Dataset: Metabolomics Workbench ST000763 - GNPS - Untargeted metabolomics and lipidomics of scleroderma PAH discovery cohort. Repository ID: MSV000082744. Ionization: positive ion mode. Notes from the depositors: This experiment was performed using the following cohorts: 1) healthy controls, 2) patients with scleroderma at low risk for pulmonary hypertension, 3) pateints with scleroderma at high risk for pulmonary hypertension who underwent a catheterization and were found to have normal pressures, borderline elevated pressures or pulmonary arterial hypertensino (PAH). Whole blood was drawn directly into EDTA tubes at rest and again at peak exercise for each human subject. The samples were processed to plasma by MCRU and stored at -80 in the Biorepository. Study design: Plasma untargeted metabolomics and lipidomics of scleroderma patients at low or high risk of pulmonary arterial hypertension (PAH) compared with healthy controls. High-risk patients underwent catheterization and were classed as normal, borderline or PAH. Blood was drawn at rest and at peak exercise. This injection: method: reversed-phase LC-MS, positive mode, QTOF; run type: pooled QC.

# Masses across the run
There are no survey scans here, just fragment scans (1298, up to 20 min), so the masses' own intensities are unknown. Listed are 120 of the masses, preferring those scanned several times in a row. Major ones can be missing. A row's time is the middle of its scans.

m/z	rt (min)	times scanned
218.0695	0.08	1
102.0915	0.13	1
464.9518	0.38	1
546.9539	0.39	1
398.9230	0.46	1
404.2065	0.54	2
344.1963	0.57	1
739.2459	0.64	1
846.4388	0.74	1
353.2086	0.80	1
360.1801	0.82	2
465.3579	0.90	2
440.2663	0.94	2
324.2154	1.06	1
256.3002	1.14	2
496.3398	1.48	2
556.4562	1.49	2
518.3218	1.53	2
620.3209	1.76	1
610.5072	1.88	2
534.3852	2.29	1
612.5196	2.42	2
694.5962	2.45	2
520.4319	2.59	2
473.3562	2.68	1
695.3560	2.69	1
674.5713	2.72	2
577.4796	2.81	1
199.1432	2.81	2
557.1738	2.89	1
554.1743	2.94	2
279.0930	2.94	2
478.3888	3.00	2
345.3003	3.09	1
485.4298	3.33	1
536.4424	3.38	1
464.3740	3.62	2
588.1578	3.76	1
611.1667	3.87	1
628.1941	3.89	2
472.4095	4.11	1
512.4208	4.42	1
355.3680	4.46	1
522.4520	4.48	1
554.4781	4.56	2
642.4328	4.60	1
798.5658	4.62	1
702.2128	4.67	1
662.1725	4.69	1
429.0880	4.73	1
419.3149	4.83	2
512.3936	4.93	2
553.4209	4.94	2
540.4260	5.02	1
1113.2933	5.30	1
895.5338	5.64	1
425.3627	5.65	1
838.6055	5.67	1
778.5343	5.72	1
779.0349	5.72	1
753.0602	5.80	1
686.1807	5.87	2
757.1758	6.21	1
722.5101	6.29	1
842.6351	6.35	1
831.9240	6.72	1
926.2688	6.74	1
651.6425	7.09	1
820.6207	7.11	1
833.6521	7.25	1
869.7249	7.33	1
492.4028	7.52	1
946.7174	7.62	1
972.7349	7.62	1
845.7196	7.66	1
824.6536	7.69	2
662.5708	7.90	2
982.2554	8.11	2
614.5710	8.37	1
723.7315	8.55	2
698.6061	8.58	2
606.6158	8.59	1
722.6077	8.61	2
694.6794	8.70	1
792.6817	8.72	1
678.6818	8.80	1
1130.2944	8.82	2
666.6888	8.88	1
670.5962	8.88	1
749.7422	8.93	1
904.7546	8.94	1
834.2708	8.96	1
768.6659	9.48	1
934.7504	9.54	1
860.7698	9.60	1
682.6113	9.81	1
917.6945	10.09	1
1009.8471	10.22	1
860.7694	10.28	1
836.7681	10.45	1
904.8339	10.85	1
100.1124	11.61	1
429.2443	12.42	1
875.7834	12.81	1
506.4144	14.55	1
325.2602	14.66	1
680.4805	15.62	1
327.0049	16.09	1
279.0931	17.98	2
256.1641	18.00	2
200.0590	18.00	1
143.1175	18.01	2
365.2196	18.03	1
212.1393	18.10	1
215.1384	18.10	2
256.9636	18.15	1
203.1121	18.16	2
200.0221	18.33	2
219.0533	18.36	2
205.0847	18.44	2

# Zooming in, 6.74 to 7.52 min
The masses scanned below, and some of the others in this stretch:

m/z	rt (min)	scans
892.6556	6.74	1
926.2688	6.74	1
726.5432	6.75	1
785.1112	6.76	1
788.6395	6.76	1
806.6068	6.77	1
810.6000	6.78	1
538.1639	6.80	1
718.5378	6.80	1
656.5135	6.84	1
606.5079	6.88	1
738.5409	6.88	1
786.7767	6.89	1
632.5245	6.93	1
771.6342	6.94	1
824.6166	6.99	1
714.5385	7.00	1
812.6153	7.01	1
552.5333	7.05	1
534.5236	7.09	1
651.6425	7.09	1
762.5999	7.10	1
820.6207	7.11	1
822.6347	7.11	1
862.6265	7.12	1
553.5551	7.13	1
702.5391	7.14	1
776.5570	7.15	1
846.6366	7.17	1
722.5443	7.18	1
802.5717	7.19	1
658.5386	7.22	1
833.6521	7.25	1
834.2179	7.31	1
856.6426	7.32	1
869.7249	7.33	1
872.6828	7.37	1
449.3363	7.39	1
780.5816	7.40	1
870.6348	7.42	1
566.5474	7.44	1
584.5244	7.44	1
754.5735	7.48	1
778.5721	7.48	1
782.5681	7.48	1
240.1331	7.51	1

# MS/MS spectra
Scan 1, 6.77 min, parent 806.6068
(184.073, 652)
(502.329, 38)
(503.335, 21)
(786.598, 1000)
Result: Precursor ion composition C47H85NO7P+; no structure assigned.
Peaks:
  184.073 C5H15NO4P+

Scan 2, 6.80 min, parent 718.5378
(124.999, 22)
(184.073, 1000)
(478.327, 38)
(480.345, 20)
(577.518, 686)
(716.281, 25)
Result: Ion formula C39H77NO8P+; adduct and structure open. Likely class: Glycerophospholipids.
Peaks:
  577.518 C37H69O4+
  184.073 C5H15NO4P+

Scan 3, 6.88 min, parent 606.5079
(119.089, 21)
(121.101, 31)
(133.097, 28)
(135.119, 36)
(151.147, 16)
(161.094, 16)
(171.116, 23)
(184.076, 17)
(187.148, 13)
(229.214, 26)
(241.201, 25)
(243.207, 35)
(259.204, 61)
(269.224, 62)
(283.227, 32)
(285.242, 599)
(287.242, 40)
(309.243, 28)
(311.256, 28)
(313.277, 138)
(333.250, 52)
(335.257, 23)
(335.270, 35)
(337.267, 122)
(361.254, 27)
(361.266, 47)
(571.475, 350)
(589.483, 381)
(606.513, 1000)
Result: Ion formula C37H68NO5+; adduct and structure open.
Peaks:
  606.513 C37H68NO5+ (precursor)
  589.483 C37H65O5+
  571.475 C37H63O4+
  313.277 C22H35N+•
  309.243 C19H33O3+
  285.242 C17H33O3+
  283.227 C17H31O3+
  121.101 C9H13+

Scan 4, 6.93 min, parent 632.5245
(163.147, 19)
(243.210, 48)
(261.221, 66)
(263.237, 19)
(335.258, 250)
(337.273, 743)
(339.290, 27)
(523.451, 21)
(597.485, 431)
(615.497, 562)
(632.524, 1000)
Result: [M+NH4]+ of DG 18:2_18:3, C39H66O5 (rule-based lipid annotation). Chain lengths come from the fragments; sn-positions and double-bond positions are open.
Peaks:
  632.524 C39H70NO5+ (precursor)
  615.497 C39H67O5+
  337.273 C21H37O3+
  335.258 C21H35O3+
  261.221 C18H29O+
  243.210 C18H27+

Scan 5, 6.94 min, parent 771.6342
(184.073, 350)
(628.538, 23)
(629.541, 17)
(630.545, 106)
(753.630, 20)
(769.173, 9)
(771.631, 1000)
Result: Lipid: SM 39:2;O2 (C44H87N2O6P, [M+H]+). Sum composition; the individual chains are not resolved.
Peaks:
  771.631 C44H88N2O6P+ (precursor)
  753.630 C44H86N2O5P+
  184.073 C5H15NO4P+

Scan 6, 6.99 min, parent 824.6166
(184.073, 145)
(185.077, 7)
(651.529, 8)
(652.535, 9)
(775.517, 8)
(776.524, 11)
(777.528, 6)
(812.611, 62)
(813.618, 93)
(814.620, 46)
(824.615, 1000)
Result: The ion is best explained as C47H87NO8P+.
Peaks:
  824.615 C47H87NO8P+ (precursor)
  184.073 C5H15NO4P+

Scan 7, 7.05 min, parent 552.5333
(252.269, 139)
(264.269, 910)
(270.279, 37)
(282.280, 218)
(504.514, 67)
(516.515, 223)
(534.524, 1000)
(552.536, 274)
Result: [M+H]+ of Cer 18:1;O2/17:0, C35H69NO3 (rule-based lipid annotation). Double-bond positions are not determined.
Peaks:
  552.536 C35H70NO3+ (precursor)
  534.524 C35H68NO2+
  516.515 C35H66NO+
  504.514 C34H66NO+
  282.280 C18H36NO+
  264.269 C18H34N+
  252.269 C17H34N+

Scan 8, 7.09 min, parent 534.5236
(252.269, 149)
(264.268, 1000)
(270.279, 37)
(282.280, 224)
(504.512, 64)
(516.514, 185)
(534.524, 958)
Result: Elutes with scan 7, and together they fit one molecule, C35H69NO3, as [M+H]+ there and [M+H-H2O]+ here. The ion is then C35H68NO2+.
Peaks:
  534.524 C35H68NO2+ (precursor)
  516.514 C35H66NO+
  504.512 C34H66NO+
  282.280 C18H36NO+
  264.268 C18H34N+
  252.269 C17H34N+

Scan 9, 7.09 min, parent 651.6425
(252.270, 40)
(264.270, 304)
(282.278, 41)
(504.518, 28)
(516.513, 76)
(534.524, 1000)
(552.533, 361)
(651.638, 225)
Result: Lipid Cer 41:2;O2 (C41H79NO3, [M+NH4]+); chains and positions are not fixed.
Peaks:
  651.638 C41H83N2O3+ (precursor)
  552.533 C35H70NO3+
  534.524 C35H68NO2+
  264.270 C18H34N+

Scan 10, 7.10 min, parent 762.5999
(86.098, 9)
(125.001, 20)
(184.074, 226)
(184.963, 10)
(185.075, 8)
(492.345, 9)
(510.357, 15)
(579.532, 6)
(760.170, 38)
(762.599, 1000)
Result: [M+H]+ of PC 34:0, C42H84NO8P (rule-based lipid annotation).
Peaks:
  762.599 C42H85NO8P+ (precursor)
  510.357 C25H53NO7P+
  184.074 C5H15NO4P+
  125.001 C2H6O4P+

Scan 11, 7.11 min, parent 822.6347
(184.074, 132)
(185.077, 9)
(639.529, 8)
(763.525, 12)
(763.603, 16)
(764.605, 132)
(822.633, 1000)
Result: Level 3: PC O-40:5 | C48H88NO7P | [M+H]+. Sum composition; the individual chains are not resolved.
Peaks:
  822.633 C48H89NO7P+ (precursor)
  764.605 C46H85O6P+•
  763.603 C46H84O6P+
  184.074 C5H15NO4P+

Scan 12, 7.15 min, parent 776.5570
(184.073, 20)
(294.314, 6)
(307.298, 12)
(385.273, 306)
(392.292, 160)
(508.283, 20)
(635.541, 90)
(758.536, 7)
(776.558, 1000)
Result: Ion formula C45H79NO7P+; adduct and structure open.
Peaks:
  776.558 C45H79NO7P+ (precursor)
  635.541 C43H71O3+
  508.283 C27H43NO6P+
  392.292 C20H43NO4P+
  184.073 C5H15NO4P+

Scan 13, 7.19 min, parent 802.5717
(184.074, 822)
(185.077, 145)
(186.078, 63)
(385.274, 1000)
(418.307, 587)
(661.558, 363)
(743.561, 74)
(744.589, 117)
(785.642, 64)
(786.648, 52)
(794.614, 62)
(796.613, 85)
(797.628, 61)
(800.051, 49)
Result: Ion formula C47H81NO7P+; adduct and structure open.
Peaks:
  661.558 C45H73O3+
  418.307 C22H45NO4P+
  184.074 C5H15NO4P+

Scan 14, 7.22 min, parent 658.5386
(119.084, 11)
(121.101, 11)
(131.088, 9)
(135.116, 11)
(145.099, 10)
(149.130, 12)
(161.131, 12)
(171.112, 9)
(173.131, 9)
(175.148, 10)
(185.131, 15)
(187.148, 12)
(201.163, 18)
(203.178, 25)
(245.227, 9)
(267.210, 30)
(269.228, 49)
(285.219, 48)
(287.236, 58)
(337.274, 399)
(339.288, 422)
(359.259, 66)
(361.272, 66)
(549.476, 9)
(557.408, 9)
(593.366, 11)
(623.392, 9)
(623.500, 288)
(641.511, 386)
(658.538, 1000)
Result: diacylglycerol; DG 38:6; C41H68O5; [M+NH4]+.
Peaks:
  658.538 C41H72NO5+ (precursor)
  361.272 C23H37O3+
  359.259 C23H35O3+
  339.288 C21H39O3+
  337.274 C21H37O3+
  287.236 C20H31O+
  269.228 C20H29+
  267.210 C20H27+
  201.163 C15H21+

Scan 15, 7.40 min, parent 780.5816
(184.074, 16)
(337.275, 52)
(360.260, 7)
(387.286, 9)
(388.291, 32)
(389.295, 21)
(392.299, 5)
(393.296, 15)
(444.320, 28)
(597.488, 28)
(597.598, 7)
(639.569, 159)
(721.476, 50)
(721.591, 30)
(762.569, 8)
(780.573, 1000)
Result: Tentative composition C45H81NO7P+. Likely class: Glycerophospholipids. What was isolated is the M+2 isotope of that ion.

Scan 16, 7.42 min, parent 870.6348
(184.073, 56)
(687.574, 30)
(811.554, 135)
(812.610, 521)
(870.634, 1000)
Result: Likely the lipid PC O-42:6 (C50H90NO7P, [M+Na]+).
Peaks:
  870.634 C50H90NNaO7P+ (precursor)
  687.574 C47H75O3+

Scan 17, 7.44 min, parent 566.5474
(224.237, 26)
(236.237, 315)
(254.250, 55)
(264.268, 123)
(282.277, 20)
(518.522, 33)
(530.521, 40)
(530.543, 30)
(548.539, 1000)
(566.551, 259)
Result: Tentatively the lipid Cer 36:1;O2 (C36H71NO3, [M+H]+).
Peaks:
  566.551 C36H72NO3+ (precursor)
  548.539 C36H70NO2+
  264.268 C18H34N+
  236.237 C16H30N+

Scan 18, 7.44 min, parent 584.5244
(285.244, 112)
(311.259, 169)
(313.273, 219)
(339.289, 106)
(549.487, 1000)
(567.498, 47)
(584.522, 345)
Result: Fragments are those of a diacylglycerol. Mass fits DG 32:1, C35H66O5, as [M+NH4]+. Only the total of carbons and double bonds is known.
Peaks:
  584.522 C35H70NO5+ (precursor)
  567.498 C35H67O5+
  549.487 C35H65O4+
  339.289 C21H39O3+
  313.273 C19H37O3+
  311.259 C19H35O3+
  285.244 C17H33O3+

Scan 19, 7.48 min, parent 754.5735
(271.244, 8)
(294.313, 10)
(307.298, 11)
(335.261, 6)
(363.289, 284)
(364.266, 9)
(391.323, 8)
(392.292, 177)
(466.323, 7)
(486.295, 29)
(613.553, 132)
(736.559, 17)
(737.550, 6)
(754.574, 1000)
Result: Tentatively the lipid PE O-38:4 (C43H80NO7P, [M+H]+).
Peaks:
  754.574 C43H81NO7P+ (precursor)
  613.553 C41H73O3+
  392.292 C20H43NO4P+
  363.289 C23H39O3+

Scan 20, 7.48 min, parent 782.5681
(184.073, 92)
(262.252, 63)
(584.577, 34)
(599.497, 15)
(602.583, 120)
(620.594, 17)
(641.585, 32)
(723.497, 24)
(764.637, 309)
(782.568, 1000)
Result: Tentative composition C44H81NO8P+.

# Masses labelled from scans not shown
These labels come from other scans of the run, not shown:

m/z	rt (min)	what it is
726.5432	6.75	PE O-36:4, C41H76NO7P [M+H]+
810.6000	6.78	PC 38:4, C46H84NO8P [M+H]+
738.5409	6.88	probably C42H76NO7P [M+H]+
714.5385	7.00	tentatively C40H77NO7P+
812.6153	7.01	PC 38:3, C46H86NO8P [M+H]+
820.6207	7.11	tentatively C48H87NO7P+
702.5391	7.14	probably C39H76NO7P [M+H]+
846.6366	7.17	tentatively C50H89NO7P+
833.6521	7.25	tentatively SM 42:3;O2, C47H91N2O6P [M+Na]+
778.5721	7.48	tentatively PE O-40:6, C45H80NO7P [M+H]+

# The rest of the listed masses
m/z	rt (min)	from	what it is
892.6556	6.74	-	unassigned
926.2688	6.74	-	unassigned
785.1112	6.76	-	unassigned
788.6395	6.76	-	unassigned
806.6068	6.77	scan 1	C47H85NO7P+
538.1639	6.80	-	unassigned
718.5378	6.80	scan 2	C39H77NO8P+
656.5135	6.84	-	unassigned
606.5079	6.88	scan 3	C37H68NO5+
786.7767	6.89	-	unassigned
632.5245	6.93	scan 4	DG 18:2_18:3, C39H66O5 [M+NH4]+
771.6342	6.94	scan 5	SM 39:2;O2, C44H87N2O6P [M+H]+
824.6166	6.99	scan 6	C47H87NO8P+
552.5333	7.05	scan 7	Cer 18:1;O2/17:0, C35H69NO3 [M+H]+
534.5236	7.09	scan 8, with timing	probably [M+H-H2O]+ of the molecule that gives 552.5333 (Cer 18:1;O2/17:0)
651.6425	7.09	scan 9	Cer 41:2;O2, C41H79NO3 [M+NH4]+
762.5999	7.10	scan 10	PC 34:0, C42H84NO8P [M+H]+
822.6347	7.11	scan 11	PC O-40:5, C48H88NO7P [M+H]+
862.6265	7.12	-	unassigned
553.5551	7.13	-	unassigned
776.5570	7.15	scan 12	C45H79NO7P+
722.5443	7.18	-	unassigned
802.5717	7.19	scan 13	C47H81NO7P+
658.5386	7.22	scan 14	DG 38:6, C41H68O5 [M+NH4]+
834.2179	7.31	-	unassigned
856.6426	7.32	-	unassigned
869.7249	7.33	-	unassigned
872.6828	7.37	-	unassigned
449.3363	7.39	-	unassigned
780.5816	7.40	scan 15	perhaps an isotope peak of C45H81NO7P+
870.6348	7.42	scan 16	likely PC O-42:6, C50H90NO7P [M+Na]+
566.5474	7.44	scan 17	tentatively Cer 36:1;O2, C36H71NO3 [M+H]+
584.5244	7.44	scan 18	DG 32:1, C35H66O5 [M+NH4]+
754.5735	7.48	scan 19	tentatively PE O-38:4, C43H80NO7P [M+H]+
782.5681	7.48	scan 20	tentatively C44H81NO8P+
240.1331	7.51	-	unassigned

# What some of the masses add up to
- At 7.05 min, 2 masses probably come from one molecule, Cer 18:1;O2/17:0 (C35H69NO3): 552.5333 [M+H]+ and 534.5236 [M+H-H2O]+.